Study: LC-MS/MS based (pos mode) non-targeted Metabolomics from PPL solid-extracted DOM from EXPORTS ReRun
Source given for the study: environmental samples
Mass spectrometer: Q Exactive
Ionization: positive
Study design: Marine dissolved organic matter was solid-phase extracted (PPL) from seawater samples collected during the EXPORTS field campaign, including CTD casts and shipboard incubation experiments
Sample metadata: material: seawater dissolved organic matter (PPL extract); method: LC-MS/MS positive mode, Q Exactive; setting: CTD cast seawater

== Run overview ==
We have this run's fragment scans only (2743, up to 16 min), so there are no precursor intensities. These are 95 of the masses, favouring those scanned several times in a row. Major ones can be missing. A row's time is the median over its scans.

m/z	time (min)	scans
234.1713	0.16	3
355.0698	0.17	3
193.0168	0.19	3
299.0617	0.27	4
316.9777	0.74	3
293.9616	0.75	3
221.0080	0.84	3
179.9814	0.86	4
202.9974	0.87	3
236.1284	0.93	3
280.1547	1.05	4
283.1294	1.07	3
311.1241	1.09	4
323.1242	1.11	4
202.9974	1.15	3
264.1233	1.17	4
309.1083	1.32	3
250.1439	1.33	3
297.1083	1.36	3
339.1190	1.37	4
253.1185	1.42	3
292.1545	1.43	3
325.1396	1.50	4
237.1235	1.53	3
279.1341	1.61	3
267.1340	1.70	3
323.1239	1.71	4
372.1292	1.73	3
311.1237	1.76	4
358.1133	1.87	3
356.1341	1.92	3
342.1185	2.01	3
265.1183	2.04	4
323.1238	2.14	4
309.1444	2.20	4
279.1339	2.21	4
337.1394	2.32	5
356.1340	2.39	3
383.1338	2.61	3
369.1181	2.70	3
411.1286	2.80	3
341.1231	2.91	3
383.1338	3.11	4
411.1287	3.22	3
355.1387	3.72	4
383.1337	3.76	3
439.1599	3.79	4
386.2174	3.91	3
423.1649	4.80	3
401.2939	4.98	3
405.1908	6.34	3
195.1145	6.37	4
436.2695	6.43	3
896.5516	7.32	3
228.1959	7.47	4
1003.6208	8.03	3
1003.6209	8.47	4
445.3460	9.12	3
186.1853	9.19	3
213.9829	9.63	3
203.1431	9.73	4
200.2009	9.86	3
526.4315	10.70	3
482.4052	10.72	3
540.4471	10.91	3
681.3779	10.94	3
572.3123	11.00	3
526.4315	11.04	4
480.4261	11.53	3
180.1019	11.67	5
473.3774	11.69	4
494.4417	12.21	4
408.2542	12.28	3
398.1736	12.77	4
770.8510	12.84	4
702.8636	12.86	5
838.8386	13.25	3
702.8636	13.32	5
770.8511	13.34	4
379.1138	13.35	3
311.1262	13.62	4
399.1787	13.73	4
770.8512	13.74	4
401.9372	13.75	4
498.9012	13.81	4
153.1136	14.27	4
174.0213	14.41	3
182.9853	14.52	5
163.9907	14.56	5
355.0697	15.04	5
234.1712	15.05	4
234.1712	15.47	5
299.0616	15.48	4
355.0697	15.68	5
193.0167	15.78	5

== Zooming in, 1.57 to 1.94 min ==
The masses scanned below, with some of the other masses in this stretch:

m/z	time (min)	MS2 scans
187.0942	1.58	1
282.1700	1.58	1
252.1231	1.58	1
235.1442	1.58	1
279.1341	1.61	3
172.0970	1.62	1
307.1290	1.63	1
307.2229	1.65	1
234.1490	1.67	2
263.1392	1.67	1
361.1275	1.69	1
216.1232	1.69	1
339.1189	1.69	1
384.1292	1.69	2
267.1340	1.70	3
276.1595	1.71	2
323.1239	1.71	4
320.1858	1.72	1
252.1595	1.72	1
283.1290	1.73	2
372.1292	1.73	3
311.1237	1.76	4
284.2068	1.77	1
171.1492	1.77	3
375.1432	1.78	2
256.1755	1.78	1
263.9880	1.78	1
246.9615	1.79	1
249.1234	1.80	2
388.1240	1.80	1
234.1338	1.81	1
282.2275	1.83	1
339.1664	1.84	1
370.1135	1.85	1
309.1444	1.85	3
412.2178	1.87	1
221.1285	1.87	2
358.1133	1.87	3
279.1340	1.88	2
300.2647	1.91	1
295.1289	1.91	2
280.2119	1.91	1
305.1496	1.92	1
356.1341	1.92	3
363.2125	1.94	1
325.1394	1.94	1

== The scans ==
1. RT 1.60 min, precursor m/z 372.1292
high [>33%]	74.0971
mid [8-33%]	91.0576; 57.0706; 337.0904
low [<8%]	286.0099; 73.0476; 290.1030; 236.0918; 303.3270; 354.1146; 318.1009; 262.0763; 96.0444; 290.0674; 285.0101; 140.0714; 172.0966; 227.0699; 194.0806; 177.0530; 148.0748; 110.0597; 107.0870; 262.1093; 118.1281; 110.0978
Ion formula probably C16H22NO9+. This scan alone may not settle the call.
Peaks: 57.0706 C4H9+ | 74.0971 C4H12N+ | 96.0444 C5H6NO+ | 110.0597 C6H8NO+ | 140.0714 C7H10NO2+ | 172.0966 C8H14NO3+ | 227.0699 C14H11O3+ | 236.0918 C12H14NO4+ loss of C4H8O5 | 290.0674 C14H12NO6+ | 290.1030 C15H16NO5+

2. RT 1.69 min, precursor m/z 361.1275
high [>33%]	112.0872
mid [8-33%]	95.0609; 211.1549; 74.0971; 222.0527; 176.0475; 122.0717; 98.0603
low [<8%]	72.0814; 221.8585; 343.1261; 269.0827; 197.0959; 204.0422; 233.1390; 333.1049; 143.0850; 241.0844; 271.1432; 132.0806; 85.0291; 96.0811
Small ions: 122.0717 C6H8N3+, 112.0872 C5H10N3+, 98.0603 C5H8NO+, 95.0609 C5H7N2+, 74.0971 C4H12N+.

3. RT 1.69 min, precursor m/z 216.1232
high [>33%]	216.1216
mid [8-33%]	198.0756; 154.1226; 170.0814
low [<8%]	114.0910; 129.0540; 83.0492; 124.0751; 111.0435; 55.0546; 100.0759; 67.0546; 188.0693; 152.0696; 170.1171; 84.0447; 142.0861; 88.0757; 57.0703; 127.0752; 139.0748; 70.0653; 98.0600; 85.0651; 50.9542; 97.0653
Losses from the precursor: CH2O2 to 170.1171, C2H6O to 170.0814, C6H10O4 to 70.0653. Small ions: 170.0814 C8H12NO3+, 154.1226 C9H16NO+, 100.0759 C5H10NO+, 98.0600 C5H8NO+, 97.0653 C6H9O+, 88.0757 C4H10NO+, 85.0651 C5H9O+, 84.0447 C4H6NO+, 83.0492 C5H7O+, 70.0653 C4H8N+, 67.0546 C5H7+, 57.0703 C4H9+, 55.0546 C4H7+.

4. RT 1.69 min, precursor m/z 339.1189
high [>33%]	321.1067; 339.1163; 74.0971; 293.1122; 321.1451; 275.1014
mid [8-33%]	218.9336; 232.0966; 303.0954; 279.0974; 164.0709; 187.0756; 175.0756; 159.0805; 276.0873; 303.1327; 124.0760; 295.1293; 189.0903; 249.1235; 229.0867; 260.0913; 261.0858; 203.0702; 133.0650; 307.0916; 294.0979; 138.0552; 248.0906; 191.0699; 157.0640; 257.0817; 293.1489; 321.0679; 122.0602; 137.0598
Ion C15H19N2O7+, likely [M+H]+ of C15H18N2O7; structure open. This scan alone may not settle the call.
Candidates for C15H18N2O7 [M+H]+, with the chance of each: COc1cc(N2C(=O)NC(CCC(=O)O)C2=O)cc(OC)c1OC 0.15 | none of these 0.85
Peaks: 74.0971 C4H12N+ | 122.0602 C7H8NO+ | 124.0760 C7H10NO+ | 133.0650 C9H9O+ | 137.0598 C8H9O2+ | 138.0552 C7H8NO2+ | 159.0805 C11H11O+ loss of C4H8N2O6 | 164.0709 C9H10NO2+ loss of C6H9NO5 | 175.0756 C11H11O2+ loss of C4H8N2O5 | 187.0756 C12H11O2+ loss of C3H8N2O5 | 191.0699 C11H11O3+ loss of C4H8N2O4 | 203.0702 C12H11O3+ loss of C3H8N2O4 | 229.0867 C14H13O3+ loss of CH6N2O4 | 232.0966 C13H14NO3+ loss of C2H5NO4 | 249.1235 C13H17N2O3+ loss of C2H2O4 | 261.0858 C10H15NO7+• | 275.1014 C11H17NO7+• | 276.0873 C14H14NO5+ loss of CH5NO2 | 279.0974 C13H15N2O5+ loss of C2H4O2 | 294.0979 C14H16NO6+ loss of CH3NO | 295.1293 C14H19N2O5+ loss of CO2 | 339.1163 C15H19N2O7+ precursor

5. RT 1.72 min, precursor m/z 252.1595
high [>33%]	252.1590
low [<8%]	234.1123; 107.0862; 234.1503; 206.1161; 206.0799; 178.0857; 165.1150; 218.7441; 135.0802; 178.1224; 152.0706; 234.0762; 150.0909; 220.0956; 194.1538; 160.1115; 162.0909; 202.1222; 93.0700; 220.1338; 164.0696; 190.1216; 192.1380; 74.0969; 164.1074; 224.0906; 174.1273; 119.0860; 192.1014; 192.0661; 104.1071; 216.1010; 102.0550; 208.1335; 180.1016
Ion formula probably C14H22NO3+.
Peaks: 74.0969 C4H12N+ loss of C10H10O3 | 93.0700 C7H9+ loss of C7H13NO3 | 102.0550 C4H8NO2+ loss of C10H14O | 104.1071 C5H14NO+ loss of C9H8O2 | 107.0862 C8H11+ loss of C6H11NO3 | 119.0860 C9H11+ loss of C5H11NO3 | 135.0802 C9H11O+ loss of C5H11NO2 | 150.0909 C9H12NO+ loss of C5H10O2 | 152.0706 C8H10NO2+ loss of C6H12O | 162.0909 C10H12NO+ loss of C4H10O2 | 164.1074 C10H14NO+ loss of C4H8O2 | 165.1150 C10H15NO+• | 174.1273 C12H16N+ loss of C2H6O3 | 178.1224 C11H16NO+ loss of C3H6O2 | 180.1016 C10H14NO2+ loss of C4H8O | 192.1380 C12H18NO+ loss of C2H4O2 | 194.1538 C12H20NO+ loss of C2H2O2 | 202.1222 C13H16NO+ | 208.1335 C12H18NO2+ loss of C2H4O | 220.1338 C13H18NO2+ loss of CH4O | 234.1503 C14H20NO2+ loss of H2O | 252.1590 C14H22NO3+ precursor

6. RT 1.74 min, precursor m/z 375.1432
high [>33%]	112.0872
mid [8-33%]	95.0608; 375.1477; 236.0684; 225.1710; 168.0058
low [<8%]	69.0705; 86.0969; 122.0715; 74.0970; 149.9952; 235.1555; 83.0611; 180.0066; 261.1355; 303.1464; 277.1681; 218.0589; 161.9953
Small ions: 122.0715 C6H8N3+, 112.0872 C5H10N3+, 95.0608 C5H7N2+, 86.0969 C5H12N+, 74.0970 C4H12N+, 69.0705 C5H9+.

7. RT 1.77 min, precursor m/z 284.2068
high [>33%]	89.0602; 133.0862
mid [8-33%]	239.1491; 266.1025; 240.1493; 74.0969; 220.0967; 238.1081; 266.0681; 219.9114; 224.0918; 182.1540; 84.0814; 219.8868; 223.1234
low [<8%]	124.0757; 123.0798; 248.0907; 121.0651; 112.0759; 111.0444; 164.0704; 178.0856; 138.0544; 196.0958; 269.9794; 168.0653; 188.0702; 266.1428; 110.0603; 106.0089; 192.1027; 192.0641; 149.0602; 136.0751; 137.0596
Ion C12H30NO6+, likely [M+NH4]+ of C12H26O6; structure open.
Peaks: 89.0602 C4H9O2+ | 111.0444 C6H7O2+ | 121.0651 C8H9O+ | 123.0798 C8H11O+ | 133.0862 C6H13O3+ | 137.0596 C8H9O2+ | 182.1540 C11H20NO+ | 239.1491 C10H23O6+ loss of C2H7N

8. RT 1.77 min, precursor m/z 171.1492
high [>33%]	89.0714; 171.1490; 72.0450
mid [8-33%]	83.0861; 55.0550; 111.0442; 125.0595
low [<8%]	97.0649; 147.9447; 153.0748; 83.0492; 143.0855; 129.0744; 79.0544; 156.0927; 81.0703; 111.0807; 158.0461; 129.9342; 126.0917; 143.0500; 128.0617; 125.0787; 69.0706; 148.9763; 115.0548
Ion C9H19N2O+, likely [M+H]+ of C9H18N2O; structure open.
Candidates for C9H18N2O [M+H]+, with the chance of each: 3-Cyclohexyl-1,1-dimethylurea, CN(C)C(=O)NC1CCCCC1 0.48 | none of these 0.52
Peaks: 55.0550 C4H7+ loss of C5H12N2O | 72.0450 C3H6NO+ loss of C6H13N | 79.0544 C6H7+ | 81.0703 C6H9+ loss of C3H10N2O | 83.0492 C5H7O+ loss of C4H12N2 | 83.0861 C6H11+ loss of C3H8N2O | 89.0714 C3H9N2O+ loss of C6H10 | 97.0649 C6H9O+ loss of C3H10N2 | 171.1490 C9H19N2O+ precursor

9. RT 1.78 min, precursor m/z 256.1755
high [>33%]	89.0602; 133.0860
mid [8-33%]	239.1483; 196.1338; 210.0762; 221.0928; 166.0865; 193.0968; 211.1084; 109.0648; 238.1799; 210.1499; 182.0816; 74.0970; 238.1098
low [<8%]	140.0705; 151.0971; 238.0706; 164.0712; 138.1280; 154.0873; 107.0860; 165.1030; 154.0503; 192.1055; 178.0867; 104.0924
Tentatively pentaethylene glycol, OCCOCCOCCOCCOCCO (C10H22O6, [M+NH4]+). Class: Organooxygen compounds.
Candidates for C10H22O6 [M+NH4]+, with the chance of each: pentaethylene glycol, OCCOCCOCCOCCOCCO 0.57 | none of these 0.43
Peaks: 89.0602 C4H9O2+ | 107.0860 C8H11+ | 109.0648 C7H9O+ | 133.0860 C6H13O3+ | 151.0971 C6H15O4+ loss of C4H11NO2 | 154.0873 C8H12NO2+

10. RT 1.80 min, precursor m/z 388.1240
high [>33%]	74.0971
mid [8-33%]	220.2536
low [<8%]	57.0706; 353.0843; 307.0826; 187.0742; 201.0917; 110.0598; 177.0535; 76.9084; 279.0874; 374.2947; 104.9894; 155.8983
Ion formula probably C16H22NO10+. Another ion of the same compound would help confirm this.
Peaks: 57.0706 C4H9+ | 74.0971 C4H12N+ | 110.0598 C6H8NO+ | 201.0917 C13H13O2+ loss of C3H9NO8 | 279.0874 C14H15O6+ loss of C2H7NO4 | 307.0826 C15H15O7+

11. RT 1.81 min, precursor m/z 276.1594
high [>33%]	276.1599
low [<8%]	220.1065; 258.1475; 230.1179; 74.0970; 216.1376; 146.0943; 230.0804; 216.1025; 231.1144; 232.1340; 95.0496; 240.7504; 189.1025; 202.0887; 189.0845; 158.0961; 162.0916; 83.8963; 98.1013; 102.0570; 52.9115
Ion C16H22NO3+, likely [M+H]+ of C16H21NO3; structure open.

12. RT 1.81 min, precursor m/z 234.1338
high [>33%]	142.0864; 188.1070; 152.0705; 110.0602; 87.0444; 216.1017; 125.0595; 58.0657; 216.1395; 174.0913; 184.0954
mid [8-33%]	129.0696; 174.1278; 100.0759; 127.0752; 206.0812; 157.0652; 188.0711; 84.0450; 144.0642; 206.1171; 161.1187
Ion formula probably C10H20NO5+. This scan alone may not settle the call.
Candidates for C10H19NO5 [M+H]+, with the chance of each: COC(OC)C1(O)CC(C(C)C)OC(=O)N1 0.12 | N-(4-hydroxy-5,6-dimethoxy-2-methyloxan-3-yl)acetamide, COC1OC(C)C(NC(C)=O)C(O)C1OC 0.11 | none of these 0.77
Peaks: 58.0657 C3H8N+ loss of C7H12O5 | 84.0450 C4H6NO+ loss of C6H14O4 | 87.0444 C4H7O2+ loss of C6H13NO3 | 100.0759 C5H10NO+ loss of C5H10O4 | 110.0602 C6H8NO+ | 125.0595 C7H9O2+ | 127.0752 C7H11O2+ loss of C3H9NO3 | 142.0864 C7H12NO2+ loss of C3H8O3 | 152.0705 C8H10NO2+

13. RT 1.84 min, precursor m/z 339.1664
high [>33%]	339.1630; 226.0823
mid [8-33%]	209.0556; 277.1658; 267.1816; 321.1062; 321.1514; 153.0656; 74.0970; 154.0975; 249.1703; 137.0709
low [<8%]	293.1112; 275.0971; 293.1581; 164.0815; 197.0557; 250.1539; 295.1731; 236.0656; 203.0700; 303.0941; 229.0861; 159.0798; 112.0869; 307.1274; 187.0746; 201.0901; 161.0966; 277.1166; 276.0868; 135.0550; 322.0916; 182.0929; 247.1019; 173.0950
Small ions: 154.0975 C7H12N3O+, 137.0709 C7H9N2O+, 74.0970 C4H12N+. Tentative formulas, best first: C15H23N4O5+, score 0.39.

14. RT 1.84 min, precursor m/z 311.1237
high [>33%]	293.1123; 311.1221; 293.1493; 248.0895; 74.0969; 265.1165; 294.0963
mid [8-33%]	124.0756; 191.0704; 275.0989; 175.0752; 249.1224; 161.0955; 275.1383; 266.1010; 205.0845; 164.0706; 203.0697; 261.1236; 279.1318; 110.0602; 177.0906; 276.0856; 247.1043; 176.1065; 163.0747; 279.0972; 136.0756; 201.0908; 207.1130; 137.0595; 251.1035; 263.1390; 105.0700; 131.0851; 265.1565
Losses from the precursor: CH4O to 279.0972, C2H4O2 to 251.1035. Small ions: 136.0756 C8H10NO+, 124.0756 C7H10NO+, 110.0602 C6H8NO+, 105.0700 C8H9+, 74.0969 C4H12N+.

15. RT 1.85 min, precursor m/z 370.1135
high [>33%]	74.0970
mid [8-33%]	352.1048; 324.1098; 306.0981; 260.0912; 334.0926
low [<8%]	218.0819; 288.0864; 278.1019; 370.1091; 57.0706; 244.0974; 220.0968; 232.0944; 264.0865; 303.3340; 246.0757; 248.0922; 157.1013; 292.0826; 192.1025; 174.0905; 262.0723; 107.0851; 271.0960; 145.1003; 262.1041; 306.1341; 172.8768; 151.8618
Ion C16H20NO9+, likely [M+H]+ of C16H19NO9; structure open.
Peaks: 57.0706 C4H9+ | 74.0970 C4H12N+ | 107.0851 C8H11+ | 157.1013 C12H13+ | 192.1025 C11H14NO2+ loss of C5H6O7 | 218.0819 C12H12NO3+ loss of C4H8O6 | 220.0968 C12H14NO3+ loss of C4H6O6 | 244.0974 C14H14NO3+ loss of C2H6O6 | 248.0922 C13H14NO4+ loss of C3H6O5 | 262.0723 C13H12NO5+ loss of C3H8O4 | 264.0865 C13H14NO5+ loss of C3H6O4 | 288.0864 C15H14NO5+ | 292.0826 C14H14NO6+ loss of C2H6O3 | 306.0981 C15H16NO6+ loss of CH2O2 + H2O | 334.0926 C16H16NO7+ loss of 2 H2O

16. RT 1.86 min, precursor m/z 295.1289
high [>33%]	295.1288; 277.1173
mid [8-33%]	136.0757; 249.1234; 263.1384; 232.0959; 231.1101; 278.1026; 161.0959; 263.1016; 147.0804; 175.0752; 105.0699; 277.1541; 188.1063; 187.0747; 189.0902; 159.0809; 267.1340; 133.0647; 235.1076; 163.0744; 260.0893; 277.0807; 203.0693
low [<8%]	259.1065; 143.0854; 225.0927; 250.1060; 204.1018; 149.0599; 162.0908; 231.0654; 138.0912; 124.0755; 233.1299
Ion C14H19N2O5+, likely [M+H]+ of C14H18N2O5; structure open.
Peaks: 105.0699 C8H9+ loss of C6H10N2O5 | 124.0755 C7H10NO+ loss of C7H9NO4 | 133.0647 C9H9O+ loss of C5H10N2O4 | 136.0757 C8H10NO+ loss of C6H9NO4 | 138.0912 C8H12NO+ loss of C6H7NO4 | 143.0854 C11H11+ loss of C3H8N2O5 | 147.0804 C10H11O+ loss of C4H8N2O4 | 149.0599 C9H9O2+ loss of C5H10N2O3 | 159.0809 C11H11O+ loss of C3H8N2O4 | 161.0959 C11H13O+ loss of C3H6N2O4 | 162.0908 C10H12NO+ loss of C4H7NO4 | 175.0752 C11H11O2+ loss of C3H8N2O3 | 204.1018 C12H14NO2+ loss of C2H5NO3 | 231.0654 C13H11O4+ | 233.1299 C13H17N2O2+ loss of CH2O3 | 235.1076 C12H15N2O3+ loss of C2H4O2 | 249.1234 C13H17N2O3+ loss of CH2O2 | 267.1340 C13H19N2O4+ loss of CO | 278.1026 C14H16NO5+ loss of NH3 | 295.1288 C14H19N2O5+ precursor

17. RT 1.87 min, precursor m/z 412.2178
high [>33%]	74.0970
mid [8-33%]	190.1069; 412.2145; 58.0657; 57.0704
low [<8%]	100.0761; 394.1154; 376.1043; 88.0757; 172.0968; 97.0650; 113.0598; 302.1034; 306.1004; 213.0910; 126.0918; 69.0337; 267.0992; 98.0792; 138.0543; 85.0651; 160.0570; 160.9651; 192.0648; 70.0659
Tentative formulas, best first: C17H34NO10+, score 0.70. Assuming C17H34NO10+: assigned ions: 190.1069 C8H16NO4+, 172.0968 C8H14NO3+, 97.0650 C6H9O+, 57.0704 C4H9+.

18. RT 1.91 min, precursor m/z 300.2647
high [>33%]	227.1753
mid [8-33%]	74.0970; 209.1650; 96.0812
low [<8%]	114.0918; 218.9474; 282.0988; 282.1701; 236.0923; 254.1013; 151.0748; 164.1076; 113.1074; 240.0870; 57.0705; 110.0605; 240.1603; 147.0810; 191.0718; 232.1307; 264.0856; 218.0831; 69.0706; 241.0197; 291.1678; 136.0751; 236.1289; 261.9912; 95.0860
Ion formula probably C16H34N3O2+.
Peaks: 74.0970 C4H12N+ | 96.0812 C6H10N+ | 114.0918 C6H12NO+ loss of C10H22N2O | 227.1753 C12H23N2O2+ loss of C4H11N

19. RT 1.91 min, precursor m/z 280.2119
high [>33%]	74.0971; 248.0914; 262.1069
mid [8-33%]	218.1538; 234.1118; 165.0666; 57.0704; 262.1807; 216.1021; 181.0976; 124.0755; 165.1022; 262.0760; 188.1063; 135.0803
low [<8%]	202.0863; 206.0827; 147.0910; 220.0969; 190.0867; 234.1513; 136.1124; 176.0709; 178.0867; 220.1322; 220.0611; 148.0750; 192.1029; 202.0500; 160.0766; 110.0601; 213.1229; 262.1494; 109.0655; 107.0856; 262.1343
Ion formula probably C13H30NO5+. The call may need more than this one scan.

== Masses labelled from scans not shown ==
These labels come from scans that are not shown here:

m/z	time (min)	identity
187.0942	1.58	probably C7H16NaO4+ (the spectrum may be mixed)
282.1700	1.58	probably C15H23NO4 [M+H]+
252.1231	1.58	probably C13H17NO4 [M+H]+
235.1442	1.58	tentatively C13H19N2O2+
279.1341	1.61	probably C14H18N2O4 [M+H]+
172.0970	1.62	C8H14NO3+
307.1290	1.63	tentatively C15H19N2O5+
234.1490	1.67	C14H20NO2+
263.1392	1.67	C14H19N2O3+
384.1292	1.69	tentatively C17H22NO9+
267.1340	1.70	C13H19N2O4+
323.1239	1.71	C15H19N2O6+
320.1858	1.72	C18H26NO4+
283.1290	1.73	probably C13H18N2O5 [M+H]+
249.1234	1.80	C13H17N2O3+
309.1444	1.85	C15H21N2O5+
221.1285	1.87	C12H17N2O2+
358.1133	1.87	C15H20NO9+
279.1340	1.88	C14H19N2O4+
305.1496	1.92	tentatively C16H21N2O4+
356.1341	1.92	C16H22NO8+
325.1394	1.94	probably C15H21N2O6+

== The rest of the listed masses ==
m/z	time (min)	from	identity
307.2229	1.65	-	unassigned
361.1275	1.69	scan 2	unassigned
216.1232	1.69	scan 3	unassigned
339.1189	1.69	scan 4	probably C15H18N2O7 [M+H]+
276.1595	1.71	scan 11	probably C16H21NO3 [M+H]+
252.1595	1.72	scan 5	tentatively C14H22NO3+
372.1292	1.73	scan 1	tentatively C16H22NO9+
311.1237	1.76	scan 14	unassigned
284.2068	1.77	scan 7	probably C12H26O6 [M+NH4]+
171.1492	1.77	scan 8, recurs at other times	probably C9H18N2O [M+H]+ (perhaps background, or a peak's tail)
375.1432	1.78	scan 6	unassigned
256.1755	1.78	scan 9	tentatively pentaethylene glycol, C10H22O6 [M+NH4]+, usually a lab contaminant
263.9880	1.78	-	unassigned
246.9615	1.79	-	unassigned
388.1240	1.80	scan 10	tentatively C16H22NO10+
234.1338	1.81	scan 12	tentatively C10H20NO5+
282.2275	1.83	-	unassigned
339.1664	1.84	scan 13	unassigned
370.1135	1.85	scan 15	probably C16H19NO9 [M+H]+
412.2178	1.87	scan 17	unassigned
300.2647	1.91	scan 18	tentatively C16H34N3O2+
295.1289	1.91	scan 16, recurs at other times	probably C14H18N2O5 [M+H]+ (perhaps background, or a peak's tail)
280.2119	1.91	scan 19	tentatively C13H30NO5+
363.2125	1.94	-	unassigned